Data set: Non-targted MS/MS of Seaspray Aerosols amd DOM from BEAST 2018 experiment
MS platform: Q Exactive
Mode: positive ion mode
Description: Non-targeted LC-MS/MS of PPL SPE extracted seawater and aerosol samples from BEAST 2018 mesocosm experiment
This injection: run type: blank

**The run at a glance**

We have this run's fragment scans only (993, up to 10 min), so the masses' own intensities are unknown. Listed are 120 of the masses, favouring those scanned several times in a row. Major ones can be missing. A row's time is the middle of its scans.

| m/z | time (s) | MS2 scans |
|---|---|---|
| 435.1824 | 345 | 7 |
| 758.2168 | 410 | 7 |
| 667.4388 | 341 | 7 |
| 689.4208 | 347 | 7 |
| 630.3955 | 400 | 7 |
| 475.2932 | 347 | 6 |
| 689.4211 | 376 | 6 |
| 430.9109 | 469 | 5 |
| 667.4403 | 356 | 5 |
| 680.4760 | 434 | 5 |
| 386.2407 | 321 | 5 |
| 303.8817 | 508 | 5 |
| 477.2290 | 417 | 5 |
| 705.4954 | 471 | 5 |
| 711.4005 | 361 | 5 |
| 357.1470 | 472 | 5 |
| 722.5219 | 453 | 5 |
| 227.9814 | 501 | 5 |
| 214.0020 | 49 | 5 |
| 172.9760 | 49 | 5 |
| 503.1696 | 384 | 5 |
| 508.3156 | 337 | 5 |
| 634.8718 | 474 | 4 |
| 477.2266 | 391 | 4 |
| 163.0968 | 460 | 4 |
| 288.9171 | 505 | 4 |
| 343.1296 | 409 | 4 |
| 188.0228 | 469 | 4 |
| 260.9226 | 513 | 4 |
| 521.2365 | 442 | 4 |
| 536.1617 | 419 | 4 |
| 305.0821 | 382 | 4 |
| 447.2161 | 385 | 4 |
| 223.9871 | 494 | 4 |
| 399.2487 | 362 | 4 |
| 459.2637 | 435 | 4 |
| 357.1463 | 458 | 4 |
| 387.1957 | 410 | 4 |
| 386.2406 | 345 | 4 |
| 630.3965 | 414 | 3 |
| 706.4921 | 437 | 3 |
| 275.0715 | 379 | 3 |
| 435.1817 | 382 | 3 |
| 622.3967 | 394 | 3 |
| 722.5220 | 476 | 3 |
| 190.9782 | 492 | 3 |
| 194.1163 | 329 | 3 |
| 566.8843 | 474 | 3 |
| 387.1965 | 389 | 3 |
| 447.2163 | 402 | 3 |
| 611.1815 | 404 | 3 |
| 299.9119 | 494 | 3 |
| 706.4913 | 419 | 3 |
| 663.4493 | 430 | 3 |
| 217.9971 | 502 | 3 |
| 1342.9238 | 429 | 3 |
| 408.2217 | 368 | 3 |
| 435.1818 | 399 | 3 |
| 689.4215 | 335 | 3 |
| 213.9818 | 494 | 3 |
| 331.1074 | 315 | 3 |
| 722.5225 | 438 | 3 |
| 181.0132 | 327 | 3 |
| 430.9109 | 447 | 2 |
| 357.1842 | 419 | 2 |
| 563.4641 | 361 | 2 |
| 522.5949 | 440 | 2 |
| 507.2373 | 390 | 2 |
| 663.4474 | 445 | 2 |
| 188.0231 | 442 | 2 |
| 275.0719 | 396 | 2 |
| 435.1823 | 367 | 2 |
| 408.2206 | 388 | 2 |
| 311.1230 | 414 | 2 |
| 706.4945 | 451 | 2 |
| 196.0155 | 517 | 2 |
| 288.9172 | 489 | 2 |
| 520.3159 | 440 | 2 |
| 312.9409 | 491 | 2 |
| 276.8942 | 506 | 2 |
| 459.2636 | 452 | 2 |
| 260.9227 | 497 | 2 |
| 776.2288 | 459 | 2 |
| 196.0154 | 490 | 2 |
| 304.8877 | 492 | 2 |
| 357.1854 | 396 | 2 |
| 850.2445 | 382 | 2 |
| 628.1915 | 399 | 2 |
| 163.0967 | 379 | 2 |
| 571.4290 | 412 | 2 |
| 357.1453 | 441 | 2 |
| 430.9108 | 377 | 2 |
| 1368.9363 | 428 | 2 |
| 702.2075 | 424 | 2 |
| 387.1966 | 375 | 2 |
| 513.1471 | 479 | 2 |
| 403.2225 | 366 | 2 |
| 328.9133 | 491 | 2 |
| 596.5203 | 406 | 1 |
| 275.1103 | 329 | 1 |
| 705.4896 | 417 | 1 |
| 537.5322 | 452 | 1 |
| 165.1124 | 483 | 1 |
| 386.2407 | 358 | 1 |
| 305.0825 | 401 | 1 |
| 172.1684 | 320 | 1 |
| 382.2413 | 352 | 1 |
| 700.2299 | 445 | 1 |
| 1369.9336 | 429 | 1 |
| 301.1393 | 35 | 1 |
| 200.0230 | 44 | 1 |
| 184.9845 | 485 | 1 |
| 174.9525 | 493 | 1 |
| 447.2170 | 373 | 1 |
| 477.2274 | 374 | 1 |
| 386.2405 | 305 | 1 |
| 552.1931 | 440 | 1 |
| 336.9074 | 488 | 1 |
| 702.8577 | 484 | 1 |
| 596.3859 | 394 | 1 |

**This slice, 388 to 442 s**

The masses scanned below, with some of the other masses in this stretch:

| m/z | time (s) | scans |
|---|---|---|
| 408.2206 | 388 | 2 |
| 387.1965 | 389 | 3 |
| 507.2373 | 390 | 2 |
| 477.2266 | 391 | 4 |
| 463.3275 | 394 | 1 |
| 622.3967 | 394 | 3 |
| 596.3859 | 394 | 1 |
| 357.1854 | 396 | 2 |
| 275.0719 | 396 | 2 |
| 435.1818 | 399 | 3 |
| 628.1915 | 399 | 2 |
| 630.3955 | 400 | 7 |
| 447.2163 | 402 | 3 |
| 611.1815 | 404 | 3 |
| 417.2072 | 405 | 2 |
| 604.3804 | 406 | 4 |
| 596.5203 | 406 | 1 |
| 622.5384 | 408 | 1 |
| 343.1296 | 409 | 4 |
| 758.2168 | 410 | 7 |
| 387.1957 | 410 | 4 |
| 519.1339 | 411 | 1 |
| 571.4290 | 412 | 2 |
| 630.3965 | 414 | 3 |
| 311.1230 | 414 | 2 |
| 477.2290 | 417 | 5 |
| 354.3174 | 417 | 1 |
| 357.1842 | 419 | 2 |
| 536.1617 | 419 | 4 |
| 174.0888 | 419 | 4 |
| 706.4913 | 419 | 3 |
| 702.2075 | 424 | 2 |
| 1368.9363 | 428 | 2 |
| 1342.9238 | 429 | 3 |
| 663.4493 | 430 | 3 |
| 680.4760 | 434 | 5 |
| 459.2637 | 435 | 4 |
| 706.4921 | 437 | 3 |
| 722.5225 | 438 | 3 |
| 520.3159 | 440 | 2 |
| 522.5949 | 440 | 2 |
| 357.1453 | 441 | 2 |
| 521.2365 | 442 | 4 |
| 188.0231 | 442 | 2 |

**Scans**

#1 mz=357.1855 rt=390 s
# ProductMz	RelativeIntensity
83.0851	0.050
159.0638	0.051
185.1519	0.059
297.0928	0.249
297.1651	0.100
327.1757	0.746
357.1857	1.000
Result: Ion formula probably C16H30NaO7+.
Peaks: 357.1857 = precursor; 327.1757 = C15H28NaO6+; 297.1651 = C14H26NaO5+; 185.1519 = C11H21O2+; 159.0638 = C7H11O4+; 83.0851 = C6H11+

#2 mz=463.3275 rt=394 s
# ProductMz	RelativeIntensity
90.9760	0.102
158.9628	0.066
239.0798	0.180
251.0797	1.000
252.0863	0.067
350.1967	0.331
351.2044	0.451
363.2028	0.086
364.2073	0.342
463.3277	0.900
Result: Tentatively 1,4-bis(octylamino)anthracene-9,10-dione, CCCCCCCCNc1ccc(NCCCCCCCC)c2c1C(=O)c1ccccc1C2=O or a related isomer (C30H42N2O2, [M+H]+).
Chance of each structure for C30H42N2O2 [M+H]+: 1,4-bis(octylamino)anthracene-9,10-dione, CCCCCCCCNc1ccc(NCCCCCCCC)c2c1C(=O)c1ccccc1C2=O: 26%; 1,4-bis(2-ethylhexylamino)anthracene-9,10-dione, CCCCC(CC)CNc1ccc(NCC(CC)CCCC)c2c1C(=O)c1ccccc1C2=O: 26%; something else: 48%
Peaks: 463.3277 = precursor; 363.2028 = C23H27N2O2+; 351.2044 = C22H27N2O2+; 350.1967 = C22H26N2O2+•; 251.0797 = C15H11N2O2+; 239.0798 = C14H11N2O2+

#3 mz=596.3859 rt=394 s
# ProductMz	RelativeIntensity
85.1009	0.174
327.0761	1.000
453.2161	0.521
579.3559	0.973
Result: Ion C36H55NO4P+, likely [M+NH4]+ of C36H51O4P; structure open. Likely class: Organic phosphoric acids and derivatives.
Peaks: 579.3559 = C36H52O4P+; 453.2161 = C27H34O4P+; 327.0761 = C18H16O4P+; 85.1009 = C6H13+

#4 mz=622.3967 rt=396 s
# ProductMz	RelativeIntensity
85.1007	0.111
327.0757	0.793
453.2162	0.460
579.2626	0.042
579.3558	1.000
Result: Candidate ion formulas, none certain: C40H52N3O3+ 0.14.

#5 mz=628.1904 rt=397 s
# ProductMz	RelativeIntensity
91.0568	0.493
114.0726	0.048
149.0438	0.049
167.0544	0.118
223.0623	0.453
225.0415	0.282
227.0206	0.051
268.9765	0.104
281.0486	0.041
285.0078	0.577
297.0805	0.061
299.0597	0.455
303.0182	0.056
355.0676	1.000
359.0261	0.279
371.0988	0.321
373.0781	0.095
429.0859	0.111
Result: Reads as siloxane background ion.

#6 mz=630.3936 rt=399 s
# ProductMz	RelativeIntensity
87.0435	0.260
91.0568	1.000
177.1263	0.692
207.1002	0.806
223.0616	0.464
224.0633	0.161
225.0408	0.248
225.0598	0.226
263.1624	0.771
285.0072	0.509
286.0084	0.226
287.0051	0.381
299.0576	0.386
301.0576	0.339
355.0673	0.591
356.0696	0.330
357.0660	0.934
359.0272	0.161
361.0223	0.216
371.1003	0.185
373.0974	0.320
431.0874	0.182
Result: Ion formula probably C36H56NO8+.

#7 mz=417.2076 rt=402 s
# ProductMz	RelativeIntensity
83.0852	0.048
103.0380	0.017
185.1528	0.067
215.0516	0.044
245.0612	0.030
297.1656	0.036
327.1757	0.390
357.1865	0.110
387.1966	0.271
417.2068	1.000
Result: Ion C18H34NaO9+, likely [M+Na]+ of C18H34O9; structure open. Another ion of the same compound would help confirm this.
Peaks: 417.2068 = precursor; 387.1966 = C17H32NaO8+; 357.1865 = C16H30NaO7+; 327.1757 = C15H28NaO6+; 297.1656 = C14H26NaO5+; 245.0612 = C8H14NaO7+; 215.0516 = C7H12NaO6+; 185.1528 = C11H21O2+; 103.0380 = C4H7O3+; 83.0852 = C6H11+

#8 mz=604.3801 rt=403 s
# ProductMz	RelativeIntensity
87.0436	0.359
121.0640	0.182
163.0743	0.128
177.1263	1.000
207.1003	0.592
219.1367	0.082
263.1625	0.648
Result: Likely Cc1cc(CCC(=O)OCCOCCOCCOC(=O)CCc2cc(C)c(O)c(C(C)(C)C)c2)cc(C(C)(C)C)c1O (C34H50O8, [M+NH4]+).
Chance of each structure for C34H50O8 [M+NH4]+: Cc1cc(CCC(=O)OCCOCCOCCOC(=O)CCc2cc(C)c(O)c(C(C)(C)C)c2)cc(C(C)(C)C)c1O: 85%; something else: 15%
Peaks: 263.1625 = C16H23O3+ (*CCOC(=O)CCc1cc(C)c(O)c(C(C)(C)C)c1); 219.1367 = C14H19O2+ (*C(=O)CCc1cc(C)c(O)c(C(C)(C)C)c1); 207.1003 = C12H15O3+; 177.1263 = C12H17O+ (*Cc1cc(C)c(O)c(C(C)(C)C)c1); 163.0743 = C10H11O2+; 121.0640 = C8H9O+; 87.0436 = C4H7O2+

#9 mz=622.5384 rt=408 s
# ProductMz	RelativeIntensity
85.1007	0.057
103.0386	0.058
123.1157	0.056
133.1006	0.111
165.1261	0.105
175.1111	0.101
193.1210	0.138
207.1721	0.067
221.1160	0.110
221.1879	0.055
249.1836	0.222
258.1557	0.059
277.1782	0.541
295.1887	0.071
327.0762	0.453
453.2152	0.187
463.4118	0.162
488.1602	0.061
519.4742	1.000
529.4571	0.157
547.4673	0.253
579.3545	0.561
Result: Ion formula probably C38H72NO5+. This scan alone may not settle the call.
Peaks: 547.4673 = C35H63O4+; 529.4571 = C35H61O3+; 519.4742 = C34H63O3+; 463.4118 = C30H55O3+; 295.1887 = C17H27O4+; 277.1782 = C17H25O3+; 249.1836 = C16H25O2+; 221.1879 = C15H25O+; 221.1160 = C13H17O3+; 207.1721 = C14H23O+; 193.1210 = C12H17O2+; 175.1111 = C12H15O+; 165.1261 = C11H17O+; 133.1006 = C10H13+; 123.1157 = C9H15+; 103.0386 = C4H7O3+; 85.1007 = C6H13+

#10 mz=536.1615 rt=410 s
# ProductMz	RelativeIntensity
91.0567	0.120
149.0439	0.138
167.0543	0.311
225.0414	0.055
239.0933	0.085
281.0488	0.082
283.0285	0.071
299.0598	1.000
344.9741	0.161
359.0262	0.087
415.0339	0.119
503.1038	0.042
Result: Reads as siloxane background ion.

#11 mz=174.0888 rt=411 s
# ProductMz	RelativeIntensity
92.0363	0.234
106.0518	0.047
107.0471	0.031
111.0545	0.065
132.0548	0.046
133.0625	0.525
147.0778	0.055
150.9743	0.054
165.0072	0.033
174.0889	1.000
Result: Losses from the precursor: HCN to 147.0778.

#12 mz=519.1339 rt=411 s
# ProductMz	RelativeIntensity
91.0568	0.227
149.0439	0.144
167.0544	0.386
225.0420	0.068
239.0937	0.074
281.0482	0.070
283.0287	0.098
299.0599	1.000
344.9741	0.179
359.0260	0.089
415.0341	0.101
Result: Reads as siloxane background ion.

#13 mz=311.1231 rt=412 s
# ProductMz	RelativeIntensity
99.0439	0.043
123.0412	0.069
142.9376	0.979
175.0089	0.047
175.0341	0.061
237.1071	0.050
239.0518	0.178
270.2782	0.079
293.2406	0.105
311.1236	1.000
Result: Ion formula probably C14H19N2O6+. This spectrum alone may not be enough to confirm it.

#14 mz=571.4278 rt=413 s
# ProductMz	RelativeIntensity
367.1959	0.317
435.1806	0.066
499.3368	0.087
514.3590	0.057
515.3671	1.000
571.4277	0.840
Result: Candidate ion formulas, none certain: C31H59N2O7+ 0.11. Losses from the precursor: C4H8 to 515.3671.

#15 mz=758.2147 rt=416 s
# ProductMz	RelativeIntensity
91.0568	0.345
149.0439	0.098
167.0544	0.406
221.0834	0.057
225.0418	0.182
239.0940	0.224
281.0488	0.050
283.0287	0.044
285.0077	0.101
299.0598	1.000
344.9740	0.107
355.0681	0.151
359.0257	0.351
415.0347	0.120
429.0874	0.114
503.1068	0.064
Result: Reads as siloxane background ion.

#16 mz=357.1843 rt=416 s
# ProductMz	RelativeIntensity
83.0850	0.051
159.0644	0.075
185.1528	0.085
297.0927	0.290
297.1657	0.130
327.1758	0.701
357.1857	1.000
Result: Ion formula probably C16H30NaO7+.
Peaks: 357.1857 = precursor; 327.1758 = C15H28NaO6+; 297.1657 = C14H26NaO5+; 185.1528 = C11H21O2+; 159.0644 = C7H11O4+; 83.0850 = C6H11+

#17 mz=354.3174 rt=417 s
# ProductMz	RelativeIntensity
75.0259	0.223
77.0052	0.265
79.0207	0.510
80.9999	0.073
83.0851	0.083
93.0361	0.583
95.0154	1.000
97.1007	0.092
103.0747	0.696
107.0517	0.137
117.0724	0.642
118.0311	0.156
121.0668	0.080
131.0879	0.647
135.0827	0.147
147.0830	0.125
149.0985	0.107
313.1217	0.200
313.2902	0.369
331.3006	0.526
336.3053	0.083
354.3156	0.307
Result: No annotation.

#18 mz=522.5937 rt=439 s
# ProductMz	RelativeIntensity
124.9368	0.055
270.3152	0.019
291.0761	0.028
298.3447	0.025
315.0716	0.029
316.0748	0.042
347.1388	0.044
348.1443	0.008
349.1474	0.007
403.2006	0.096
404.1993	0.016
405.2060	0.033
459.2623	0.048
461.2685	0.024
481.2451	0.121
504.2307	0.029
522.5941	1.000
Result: Ion formula probably C36H76N+.

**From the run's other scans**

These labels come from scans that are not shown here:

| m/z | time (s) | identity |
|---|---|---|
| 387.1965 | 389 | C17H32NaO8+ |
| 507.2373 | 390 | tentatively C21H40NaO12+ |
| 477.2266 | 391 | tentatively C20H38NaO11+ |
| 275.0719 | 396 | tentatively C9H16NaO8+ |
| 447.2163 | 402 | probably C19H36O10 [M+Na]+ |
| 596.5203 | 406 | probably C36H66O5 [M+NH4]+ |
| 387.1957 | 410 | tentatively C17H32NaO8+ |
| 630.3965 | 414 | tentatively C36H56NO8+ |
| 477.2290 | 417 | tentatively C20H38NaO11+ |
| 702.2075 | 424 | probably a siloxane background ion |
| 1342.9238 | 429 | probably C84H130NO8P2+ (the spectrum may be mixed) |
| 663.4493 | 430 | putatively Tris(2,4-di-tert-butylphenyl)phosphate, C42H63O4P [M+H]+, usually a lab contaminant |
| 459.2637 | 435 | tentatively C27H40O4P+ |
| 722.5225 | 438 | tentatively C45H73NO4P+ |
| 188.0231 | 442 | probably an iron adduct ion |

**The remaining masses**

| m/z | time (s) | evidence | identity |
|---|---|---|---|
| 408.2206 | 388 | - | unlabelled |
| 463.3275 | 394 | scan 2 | tentatively 1,4-bis(octylamino)anthracene-9,10-dione or an isomer, C30H42N2O2 [M+H]+, usually a lab contaminant |
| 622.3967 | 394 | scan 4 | unlabelled |
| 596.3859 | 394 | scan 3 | probably C36H51O4P [M+NH4]+ |
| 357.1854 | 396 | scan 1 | tentatively C16H30NaO7+ |
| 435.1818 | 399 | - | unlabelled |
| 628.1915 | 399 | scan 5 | probably a siloxane background ion |
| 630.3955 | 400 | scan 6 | tentatively C36H56NO8+ |
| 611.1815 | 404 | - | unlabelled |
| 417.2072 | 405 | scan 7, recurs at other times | probably C18H34O9 [M+Na]+ (perhaps background, or a peak's tail) |
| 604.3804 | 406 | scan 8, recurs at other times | likely Cc1cc(CCC(=O)OCCOCCOCCOC(=O)CCc2cc(C)c(O)c(C(C)(C)C)c2)cc(C(C)(C)C)c1O, C34H50O8 [M+NH4]+, usually a lab contaminant (perhaps background, or a peak's tail) |
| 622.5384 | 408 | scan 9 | tentatively C38H72NO5+ |
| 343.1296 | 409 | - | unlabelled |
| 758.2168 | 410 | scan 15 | probably a siloxane background ion |
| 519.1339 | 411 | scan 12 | probably a siloxane background ion |
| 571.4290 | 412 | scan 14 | unlabelled |
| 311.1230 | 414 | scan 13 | tentatively C14H19N2O6+ |
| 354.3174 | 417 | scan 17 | unlabelled |
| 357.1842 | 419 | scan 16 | tentatively C16H30NaO7+ |
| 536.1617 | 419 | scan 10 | probably a siloxane background ion |
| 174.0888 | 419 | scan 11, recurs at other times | unlabelled (perhaps background, or a peak's tail) |
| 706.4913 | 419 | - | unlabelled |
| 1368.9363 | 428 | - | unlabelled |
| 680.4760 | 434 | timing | probably [M+NH4]+ of the molecule that gives 663.4493 (putatively Tris(2,4-di-tert-butylphenyl)phosphate), usually a lab contaminant |
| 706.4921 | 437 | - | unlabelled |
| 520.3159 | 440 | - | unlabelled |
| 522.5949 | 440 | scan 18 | tentatively C36H76N+ |
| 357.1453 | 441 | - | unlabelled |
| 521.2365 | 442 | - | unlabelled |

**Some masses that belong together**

- At 430 s, 2 masses probably come from one molecule, putatively Tris(2,4-di-tert-butylphenyl)phosphate (C42H63O4P), usually a lab contaminant: 663.4493 [M+H]+ and 680.4760 [M+NH4]+.